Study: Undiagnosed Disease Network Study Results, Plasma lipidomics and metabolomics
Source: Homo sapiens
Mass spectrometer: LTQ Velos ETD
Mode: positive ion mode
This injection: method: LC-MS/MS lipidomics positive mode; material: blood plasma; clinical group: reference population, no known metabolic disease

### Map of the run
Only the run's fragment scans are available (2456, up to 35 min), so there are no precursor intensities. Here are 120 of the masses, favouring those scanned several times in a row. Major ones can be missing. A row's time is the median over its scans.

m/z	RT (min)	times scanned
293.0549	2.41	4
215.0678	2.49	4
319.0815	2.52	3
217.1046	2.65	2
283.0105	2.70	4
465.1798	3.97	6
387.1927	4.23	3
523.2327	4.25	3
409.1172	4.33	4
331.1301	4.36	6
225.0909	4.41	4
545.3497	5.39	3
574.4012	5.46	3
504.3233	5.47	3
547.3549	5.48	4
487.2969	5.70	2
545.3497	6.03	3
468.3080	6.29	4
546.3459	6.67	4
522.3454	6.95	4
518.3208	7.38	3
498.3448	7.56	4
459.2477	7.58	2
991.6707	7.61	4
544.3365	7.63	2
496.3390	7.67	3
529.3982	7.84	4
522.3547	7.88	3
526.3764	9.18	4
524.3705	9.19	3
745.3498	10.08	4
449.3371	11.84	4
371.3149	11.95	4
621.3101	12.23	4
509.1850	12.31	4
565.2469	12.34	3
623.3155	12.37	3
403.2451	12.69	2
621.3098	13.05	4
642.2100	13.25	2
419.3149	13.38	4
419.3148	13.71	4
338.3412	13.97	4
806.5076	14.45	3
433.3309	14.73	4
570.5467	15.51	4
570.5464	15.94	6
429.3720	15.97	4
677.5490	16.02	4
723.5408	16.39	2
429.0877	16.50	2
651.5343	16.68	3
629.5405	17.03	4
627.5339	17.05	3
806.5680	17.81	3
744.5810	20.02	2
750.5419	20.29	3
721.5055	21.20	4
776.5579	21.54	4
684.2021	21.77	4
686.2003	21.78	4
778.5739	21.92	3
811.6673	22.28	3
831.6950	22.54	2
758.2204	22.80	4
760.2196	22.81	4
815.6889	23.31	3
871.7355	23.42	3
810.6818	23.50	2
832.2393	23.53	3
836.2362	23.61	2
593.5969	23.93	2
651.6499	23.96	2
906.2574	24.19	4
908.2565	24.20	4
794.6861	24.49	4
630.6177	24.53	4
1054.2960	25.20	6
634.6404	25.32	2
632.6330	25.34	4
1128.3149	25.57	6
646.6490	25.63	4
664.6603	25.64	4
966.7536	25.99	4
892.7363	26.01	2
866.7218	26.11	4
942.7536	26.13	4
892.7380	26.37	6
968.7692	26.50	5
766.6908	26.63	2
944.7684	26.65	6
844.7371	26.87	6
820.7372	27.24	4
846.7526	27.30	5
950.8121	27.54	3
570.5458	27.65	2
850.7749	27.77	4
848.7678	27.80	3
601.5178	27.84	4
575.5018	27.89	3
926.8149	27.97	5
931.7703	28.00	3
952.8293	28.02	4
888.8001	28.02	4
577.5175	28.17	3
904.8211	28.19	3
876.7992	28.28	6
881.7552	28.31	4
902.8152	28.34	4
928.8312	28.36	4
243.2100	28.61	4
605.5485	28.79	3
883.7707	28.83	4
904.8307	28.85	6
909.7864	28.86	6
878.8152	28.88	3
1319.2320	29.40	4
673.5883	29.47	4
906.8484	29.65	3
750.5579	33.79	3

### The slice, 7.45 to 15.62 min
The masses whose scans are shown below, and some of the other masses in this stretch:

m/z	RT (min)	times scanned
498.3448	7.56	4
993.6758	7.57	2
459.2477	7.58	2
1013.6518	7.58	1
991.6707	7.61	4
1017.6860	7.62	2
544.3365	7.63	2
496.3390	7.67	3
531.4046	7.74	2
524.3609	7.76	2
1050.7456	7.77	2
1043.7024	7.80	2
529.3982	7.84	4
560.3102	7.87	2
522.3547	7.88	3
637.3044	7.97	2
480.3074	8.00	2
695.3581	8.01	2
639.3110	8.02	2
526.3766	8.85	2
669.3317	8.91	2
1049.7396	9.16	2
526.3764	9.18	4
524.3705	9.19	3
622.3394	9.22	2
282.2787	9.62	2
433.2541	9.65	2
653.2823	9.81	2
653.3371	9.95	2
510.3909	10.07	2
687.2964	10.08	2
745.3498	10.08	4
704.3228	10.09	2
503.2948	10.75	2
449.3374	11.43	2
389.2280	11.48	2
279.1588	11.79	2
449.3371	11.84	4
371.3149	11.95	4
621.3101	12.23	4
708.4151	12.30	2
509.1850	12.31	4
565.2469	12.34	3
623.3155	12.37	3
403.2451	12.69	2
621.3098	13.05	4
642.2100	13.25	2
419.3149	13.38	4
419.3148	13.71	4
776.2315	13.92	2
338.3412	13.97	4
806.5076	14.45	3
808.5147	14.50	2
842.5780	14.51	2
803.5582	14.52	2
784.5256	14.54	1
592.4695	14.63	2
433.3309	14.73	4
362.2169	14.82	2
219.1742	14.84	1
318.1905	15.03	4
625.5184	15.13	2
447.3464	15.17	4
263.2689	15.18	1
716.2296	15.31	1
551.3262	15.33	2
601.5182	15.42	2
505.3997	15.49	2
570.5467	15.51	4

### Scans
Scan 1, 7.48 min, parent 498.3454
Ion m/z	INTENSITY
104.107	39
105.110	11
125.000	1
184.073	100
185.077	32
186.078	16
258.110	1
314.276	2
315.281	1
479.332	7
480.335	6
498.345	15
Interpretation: Composition C24H51NO7P+; not identified further. Estimated probability 0.94. Class: Glycerophospholipids. What was isolated is the M+2 isotope of that ion.

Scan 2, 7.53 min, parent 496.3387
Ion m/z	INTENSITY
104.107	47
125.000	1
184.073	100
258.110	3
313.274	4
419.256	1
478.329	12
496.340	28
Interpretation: LPC 16:0, C24H50NO7P, [M+H]+; lysophosphatidylcholine by its class-specific fragments. The spectrum gives chain length, not branching or attachment site.
Peaks:
m/z 496.340 C24H51NO7P+ (precursor)
m/z 478.329 C24H49NO6P+ loss of H2O
m/z 184.073 C5H15NO4P+
m/z 104.107 C5H14NO+

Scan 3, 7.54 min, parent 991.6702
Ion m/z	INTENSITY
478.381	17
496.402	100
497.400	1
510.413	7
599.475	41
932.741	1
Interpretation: Appears at about the same time as scan 2, and the two masses fit one molecule, C24H50NO7P, as [M+H]+ there and [2M+H]+ here. That would make the ion C48H101N2O14P2+.
Peaks:
m/z 599.475 C30H68N2O7P+
m/z 510.413 C30H56NO5+

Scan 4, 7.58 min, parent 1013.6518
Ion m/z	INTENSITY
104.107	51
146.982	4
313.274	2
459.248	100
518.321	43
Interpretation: Composition C48H100N2NaO14P2+; not identified further. Estimated probability 0.99.
Peaks:
m/z 518.321 C24H50NNaO7P+
m/z 104.107 C5H14NO+

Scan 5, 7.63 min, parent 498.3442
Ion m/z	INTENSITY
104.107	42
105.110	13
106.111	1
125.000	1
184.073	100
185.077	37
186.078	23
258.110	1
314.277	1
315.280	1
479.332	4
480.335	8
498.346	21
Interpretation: Best ion formula, uncertain: C24H51NO7P+. What was isolated is the M+2 isotope of that ion. Estimated probability 0.64.

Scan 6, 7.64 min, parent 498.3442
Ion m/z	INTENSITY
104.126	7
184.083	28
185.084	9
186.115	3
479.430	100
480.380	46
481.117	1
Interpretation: Best ion formula, uncertain: C27H48NO7+. This scan alone may not settle the call. Much of the strong signal is not assigned to this ion.

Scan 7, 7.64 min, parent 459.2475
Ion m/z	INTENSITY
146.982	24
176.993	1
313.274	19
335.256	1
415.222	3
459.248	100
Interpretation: [M+Na]+ of C21H41O7P; a weak lead is C=COP(=O)(O)OCC(O)COC(=O)CCCCCCCCCCCCCCC or something close to it. Estimated probability 0.51. Class: Glycerophospholipids.
Peaks:
m/z 459.248 C21H41NaO7P+ (precursor)
m/z 415.222 C19H37NaO6P+ loss of C2H4O
m/z 313.274 C19H37O3+
m/z 146.982 C2H5NaO4P+
Structure candidates for C21H41O7P [M+Na]+, most likely first:
C=COP(=O)(O)OCC(O)COC(=O)CCCCCCCCCCCCCCC (0.25)
CCCCCCCCCCCCCCCC(=O)OCC(O)COP1(=O)OCCO1 (in silico) (0.10)
none of these (0.65)

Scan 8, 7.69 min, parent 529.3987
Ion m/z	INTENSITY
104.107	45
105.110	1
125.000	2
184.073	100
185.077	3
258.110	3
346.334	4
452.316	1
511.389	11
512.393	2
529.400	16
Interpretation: Mass differences fit H2O to 511.389. Low-mass fragments fit 104.107 C5H14NO+. Often a marker: 104.107 (choline); isomers are possible. Formula: undetermined. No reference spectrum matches.

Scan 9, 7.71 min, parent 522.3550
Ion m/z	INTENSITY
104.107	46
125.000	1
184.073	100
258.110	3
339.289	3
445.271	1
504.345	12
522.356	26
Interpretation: LPC 18:1, C26H52NO7P, [M+H]+; lysophosphatidylcholine by its class-specific fragments.
Peaks:
m/z 522.356 C26H53NO7P+ (precursor)
m/z 504.345 C26H51NO6P+ loss of H2O
m/z 184.073 C5H15NO4P+
m/z 104.107 C5H14NO+

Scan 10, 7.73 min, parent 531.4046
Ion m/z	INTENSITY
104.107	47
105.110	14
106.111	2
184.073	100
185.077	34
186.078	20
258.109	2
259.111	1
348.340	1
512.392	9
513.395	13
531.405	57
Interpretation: Mass differences fit H2O to 513.395. Low-mass fragments fit 104.107 C5H14NO+. Often a marker: 104.107 (choline); isomers are possible. Formula: undetermined. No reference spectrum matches.

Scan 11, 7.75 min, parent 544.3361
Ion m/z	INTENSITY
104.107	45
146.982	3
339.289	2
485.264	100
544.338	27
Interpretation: Ion C26H52NNaO7P+, likely [M+Na]+ of C26H52NO7P; structure open. Estimated probability 0.99.
Peaks:
m/z 544.338 C26H52NNaO7P+ (precursor)
m/z 485.264 C23H43NaO7P+ loss of C3H9N
m/z 104.107 C5H14NO+

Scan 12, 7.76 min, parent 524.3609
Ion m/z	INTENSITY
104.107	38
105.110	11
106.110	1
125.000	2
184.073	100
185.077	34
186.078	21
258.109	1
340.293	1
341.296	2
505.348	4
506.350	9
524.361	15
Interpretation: Composition C26H53NO7P+; not identified further. What was isolated is the M+2 isotope of that ion. Estimated probability 0.96.

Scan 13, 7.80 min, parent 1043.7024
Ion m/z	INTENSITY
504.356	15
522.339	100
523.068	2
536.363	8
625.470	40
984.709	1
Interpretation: Composition C52H105N2O14P2+; not identified further. This scan alone may not settle the call. Much of the strong signal is not assigned to this ion.

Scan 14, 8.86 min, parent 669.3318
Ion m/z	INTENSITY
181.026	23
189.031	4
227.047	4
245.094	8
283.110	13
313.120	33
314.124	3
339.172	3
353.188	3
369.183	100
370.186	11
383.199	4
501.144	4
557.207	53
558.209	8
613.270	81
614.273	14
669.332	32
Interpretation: Ion C36H42FN8O4+; neutral C36H41FN8O4, RDBE 20; structure open.
Peaks:
m/z 669.332 C36H42FN8O4+ (precursor)
m/z 613.270 C32H34FN8O4+ loss of C4H8
m/z 557.207 C28H26FN8O4+
m/z 501.144 C24H18FN8O4+

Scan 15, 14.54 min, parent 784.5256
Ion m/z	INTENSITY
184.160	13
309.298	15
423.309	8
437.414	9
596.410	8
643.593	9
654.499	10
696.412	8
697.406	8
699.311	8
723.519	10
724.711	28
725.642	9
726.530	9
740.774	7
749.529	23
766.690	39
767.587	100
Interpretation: Best ion formula, uncertain: C46H75NO7P+. This scan alone may not settle the call. Much of the strong signal is not assigned to this ion.

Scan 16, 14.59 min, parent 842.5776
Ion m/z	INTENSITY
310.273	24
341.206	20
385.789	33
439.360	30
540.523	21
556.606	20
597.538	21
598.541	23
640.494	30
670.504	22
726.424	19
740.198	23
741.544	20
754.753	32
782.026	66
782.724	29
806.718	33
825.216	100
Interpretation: Best ion formula, uncertain: C50H76N5O6+. This ion alone may not settle the call.

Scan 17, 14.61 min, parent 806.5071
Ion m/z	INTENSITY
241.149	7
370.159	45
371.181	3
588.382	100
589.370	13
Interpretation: Ion C48H69N3NaO6+, likely [M+Na]+ of C48H69N3O6; structure open. This scan alone may not settle the call. Estimated probability 0.75.
Peaks:
m/z 589.370 C41H49O3+
m/z 370.159 C28H20N+

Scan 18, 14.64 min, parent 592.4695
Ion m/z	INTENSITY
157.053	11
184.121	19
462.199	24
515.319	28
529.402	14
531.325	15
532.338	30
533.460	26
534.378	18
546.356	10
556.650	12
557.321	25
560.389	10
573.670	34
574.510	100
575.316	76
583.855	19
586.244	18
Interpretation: Composition C32H67NO6P+; not identified further. This scan alone may not settle the call.

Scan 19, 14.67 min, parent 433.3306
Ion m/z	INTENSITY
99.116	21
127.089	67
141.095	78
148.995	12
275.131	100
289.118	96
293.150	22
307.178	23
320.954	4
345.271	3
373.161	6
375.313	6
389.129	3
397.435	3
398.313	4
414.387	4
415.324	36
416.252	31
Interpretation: Best ion formula, uncertain: C27H45O4+. Much of the strong signal is not assigned to this ion.

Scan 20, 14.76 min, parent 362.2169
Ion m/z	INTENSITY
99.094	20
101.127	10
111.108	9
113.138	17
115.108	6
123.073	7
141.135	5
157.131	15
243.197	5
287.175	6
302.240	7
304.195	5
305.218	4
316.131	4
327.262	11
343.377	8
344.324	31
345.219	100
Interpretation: Composition C17H32NO7+; not identified further. This scan alone may not settle the call.

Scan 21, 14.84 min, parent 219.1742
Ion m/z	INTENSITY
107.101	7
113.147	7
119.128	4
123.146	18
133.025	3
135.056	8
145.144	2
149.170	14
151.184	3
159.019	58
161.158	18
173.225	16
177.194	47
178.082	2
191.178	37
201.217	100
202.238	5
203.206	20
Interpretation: Best ion formula, uncertain: C15H23O+. This scan alone may not settle the call. Much of the strong signal is not assigned to this ion.

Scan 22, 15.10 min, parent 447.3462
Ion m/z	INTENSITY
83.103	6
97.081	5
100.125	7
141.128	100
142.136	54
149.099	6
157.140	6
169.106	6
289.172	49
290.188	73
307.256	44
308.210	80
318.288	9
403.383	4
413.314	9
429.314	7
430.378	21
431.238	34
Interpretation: Best ion formula, uncertain: C28H47O4+.

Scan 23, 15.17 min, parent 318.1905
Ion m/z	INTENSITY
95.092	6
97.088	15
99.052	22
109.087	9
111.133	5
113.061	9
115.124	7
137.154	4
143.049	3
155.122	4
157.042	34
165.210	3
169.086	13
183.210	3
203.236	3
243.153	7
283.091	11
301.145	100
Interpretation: Composition C15H28NO6+; not identified further. This scan alone may not settle the call. Much of the strong signal is not assigned to this ion.

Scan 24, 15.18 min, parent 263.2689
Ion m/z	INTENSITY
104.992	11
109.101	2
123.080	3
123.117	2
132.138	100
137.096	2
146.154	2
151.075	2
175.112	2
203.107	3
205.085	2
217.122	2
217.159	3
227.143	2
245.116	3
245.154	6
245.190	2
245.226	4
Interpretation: Best ion formula, uncertain: C14H35N2O2+. Estimated probability 0.74.
Peaks:
m/z 132.138 C7H18NO+

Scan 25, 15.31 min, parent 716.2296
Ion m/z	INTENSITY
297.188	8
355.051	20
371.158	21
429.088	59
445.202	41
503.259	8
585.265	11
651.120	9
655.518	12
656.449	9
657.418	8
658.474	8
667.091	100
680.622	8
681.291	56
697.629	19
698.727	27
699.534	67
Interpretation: Reads as siloxane background ion. This scan alone may not settle the call. Estimated probability 0.93.

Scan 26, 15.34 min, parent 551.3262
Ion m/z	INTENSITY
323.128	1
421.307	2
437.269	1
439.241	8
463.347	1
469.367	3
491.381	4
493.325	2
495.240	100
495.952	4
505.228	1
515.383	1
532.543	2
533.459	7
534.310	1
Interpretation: Composition C34H48O4P+; not identified further. This scan alone may not settle the call. Much of the strong signal is not assigned to this ion.

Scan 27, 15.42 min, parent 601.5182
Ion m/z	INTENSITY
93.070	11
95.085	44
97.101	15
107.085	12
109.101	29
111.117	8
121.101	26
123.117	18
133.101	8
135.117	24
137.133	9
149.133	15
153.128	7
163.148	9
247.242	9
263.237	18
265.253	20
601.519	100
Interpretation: Ion C39H69O4+, likely [M+H-H2O]+ of C39H70O5; structure open. Estimated probability 0.84.
Peaks:
m/z 601.519 C39H69O4+ (precursor)
m/z 265.253 C18H33O+
m/z 263.237 C18H31O+
m/z 247.242 C18H31+
m/z 163.148 C12H19+
m/z 153.128 C10H17O+
m/z 149.133 C11H17+
m/z 137.133 C10H17+
m/z 135.117 C10H15+
m/z 133.101 C10H13+
m/z 123.117 C9H15+
m/z 121.101 C9H13+
m/z 111.117 C8H15+
m/z 109.101 C8H13+
m/z 107.085 C8H11+
m/z 97.101 C7H13+
m/z 95.085 C7H11+
m/z 93.070 C7H9+

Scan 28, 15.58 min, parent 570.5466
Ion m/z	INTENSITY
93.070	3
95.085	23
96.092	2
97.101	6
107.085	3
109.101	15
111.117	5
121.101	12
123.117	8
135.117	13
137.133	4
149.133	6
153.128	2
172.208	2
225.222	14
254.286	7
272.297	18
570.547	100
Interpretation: Low-mass fragments fit 153.128 C10H17O+, 149.133 C11H17+, 137.133 C10H17+, 135.117 C10H15+, 123.117 C9H15+, 121.101 C9H13+, 111.117 C8H15+, 109.101 C8H13+, 107.085 C8H11+, 97.101 C7H13+, 95.085 C7H11+, 93.070 C7H9+. Formula: undetermined. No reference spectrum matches.

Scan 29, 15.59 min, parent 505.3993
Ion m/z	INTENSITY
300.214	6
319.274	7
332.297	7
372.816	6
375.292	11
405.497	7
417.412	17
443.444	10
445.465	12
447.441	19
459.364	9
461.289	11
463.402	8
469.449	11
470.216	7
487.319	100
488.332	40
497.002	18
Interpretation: Best ion formula, uncertain: C30H53N2O4+. This scan alone may not settle the call.

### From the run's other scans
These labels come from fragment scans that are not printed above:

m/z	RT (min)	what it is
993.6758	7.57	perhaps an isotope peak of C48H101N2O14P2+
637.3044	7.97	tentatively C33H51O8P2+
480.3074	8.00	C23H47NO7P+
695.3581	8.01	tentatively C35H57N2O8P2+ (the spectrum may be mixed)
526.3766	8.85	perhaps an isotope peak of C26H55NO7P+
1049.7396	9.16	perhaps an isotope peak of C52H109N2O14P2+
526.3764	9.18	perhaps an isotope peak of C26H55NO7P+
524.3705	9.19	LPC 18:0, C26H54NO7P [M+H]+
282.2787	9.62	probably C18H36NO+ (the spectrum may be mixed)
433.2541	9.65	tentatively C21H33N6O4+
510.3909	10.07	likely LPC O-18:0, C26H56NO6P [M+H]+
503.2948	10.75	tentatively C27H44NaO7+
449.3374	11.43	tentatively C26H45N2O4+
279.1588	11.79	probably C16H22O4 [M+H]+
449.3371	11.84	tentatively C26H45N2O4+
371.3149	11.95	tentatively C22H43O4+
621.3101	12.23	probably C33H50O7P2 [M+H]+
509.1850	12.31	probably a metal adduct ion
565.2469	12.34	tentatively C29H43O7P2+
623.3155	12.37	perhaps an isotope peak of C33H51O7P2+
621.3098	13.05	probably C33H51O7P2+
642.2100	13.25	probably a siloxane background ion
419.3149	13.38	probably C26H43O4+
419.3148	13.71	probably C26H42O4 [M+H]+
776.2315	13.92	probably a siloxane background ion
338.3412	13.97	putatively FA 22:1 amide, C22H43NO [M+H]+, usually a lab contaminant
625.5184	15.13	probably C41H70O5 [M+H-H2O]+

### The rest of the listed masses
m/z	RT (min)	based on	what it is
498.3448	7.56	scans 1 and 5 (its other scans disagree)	perhaps an isotope peak of C24H51NO7P+
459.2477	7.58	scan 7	tentatively C=COP(=O)(O)OCC(O)COC(=O)CCCCCCCCCCCCCCC or an isomer, C21H41O7P [M+Na]+
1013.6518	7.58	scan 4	C48H100N2NaO14P2+
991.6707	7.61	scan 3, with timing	probably [2M+H]+ of the molecule that gives 496.3390 (LPC 16:0)
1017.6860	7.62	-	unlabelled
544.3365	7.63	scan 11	probably C26H52NO7P [M+Na]+
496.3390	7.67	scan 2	LPC 16:0, C24H50NO7P [M+H]+
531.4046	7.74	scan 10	unlabelled
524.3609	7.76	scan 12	perhaps an isotope peak of C26H53NO7P+
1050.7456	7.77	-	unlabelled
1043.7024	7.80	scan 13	probably C52H105N2O14P2+ (the spectrum may be mixed)
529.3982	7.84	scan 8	unlabelled
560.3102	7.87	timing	probably [M+K]+ of the molecule that gives 522.3547 (LPC 18:1)
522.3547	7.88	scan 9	LPC 18:1, C26H52NO7P [M+H]+
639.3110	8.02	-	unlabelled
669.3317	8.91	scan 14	C36H42FN8O4+
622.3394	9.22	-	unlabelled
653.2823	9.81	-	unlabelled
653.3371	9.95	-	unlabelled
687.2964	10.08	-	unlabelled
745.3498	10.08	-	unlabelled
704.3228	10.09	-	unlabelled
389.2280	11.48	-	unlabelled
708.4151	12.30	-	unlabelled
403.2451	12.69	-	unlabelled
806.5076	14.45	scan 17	probably C48H69N3O6 [M+Na]+
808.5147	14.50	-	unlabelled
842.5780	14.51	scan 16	tentatively C50H76N5O6+
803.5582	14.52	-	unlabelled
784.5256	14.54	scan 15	tentatively C46H75NO7P+ (the spectrum may be mixed)
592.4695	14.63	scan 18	probably C32H67NO6P+
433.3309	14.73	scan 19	tentatively C27H45O4+ (the spectrum may be mixed)
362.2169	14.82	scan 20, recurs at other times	probably C17H32NO7+ (perhaps background, or a peak's tail)
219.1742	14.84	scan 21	tentatively C15H23O+ (the spectrum may be mixed)
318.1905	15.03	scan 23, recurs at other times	probably C15H28NO6+ (the spectrum may be mixed) (perhaps background, or a peak's tail)
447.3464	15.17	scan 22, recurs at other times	tentatively C28H47O4+ (perhaps background, or a peak's tail)
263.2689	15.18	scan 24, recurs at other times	tentatively C14H35N2O2+ (perhaps background, or a peak's tail)
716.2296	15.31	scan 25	probably a siloxane background ion
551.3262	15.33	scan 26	probably C34H48O4P+ (the spectrum may be mixed)
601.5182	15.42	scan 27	probably C39H70O5 [M+H-H2O]+
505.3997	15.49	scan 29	tentatively C30H53N2O4+
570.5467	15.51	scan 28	unlabelled

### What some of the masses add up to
- At 7.67 min, 2 masses probably come from one molecule, LPC 16:0 (C24H50NO7P): 496.3390 [M+H]+ and 991.6707 [2M+H]+.
- At 7.88 min, 2 masses probably come from one molecule, LPC 18:1 (C26H52NO7P): 522.3547 [M+H]+ and 560.3102 [M+K]+.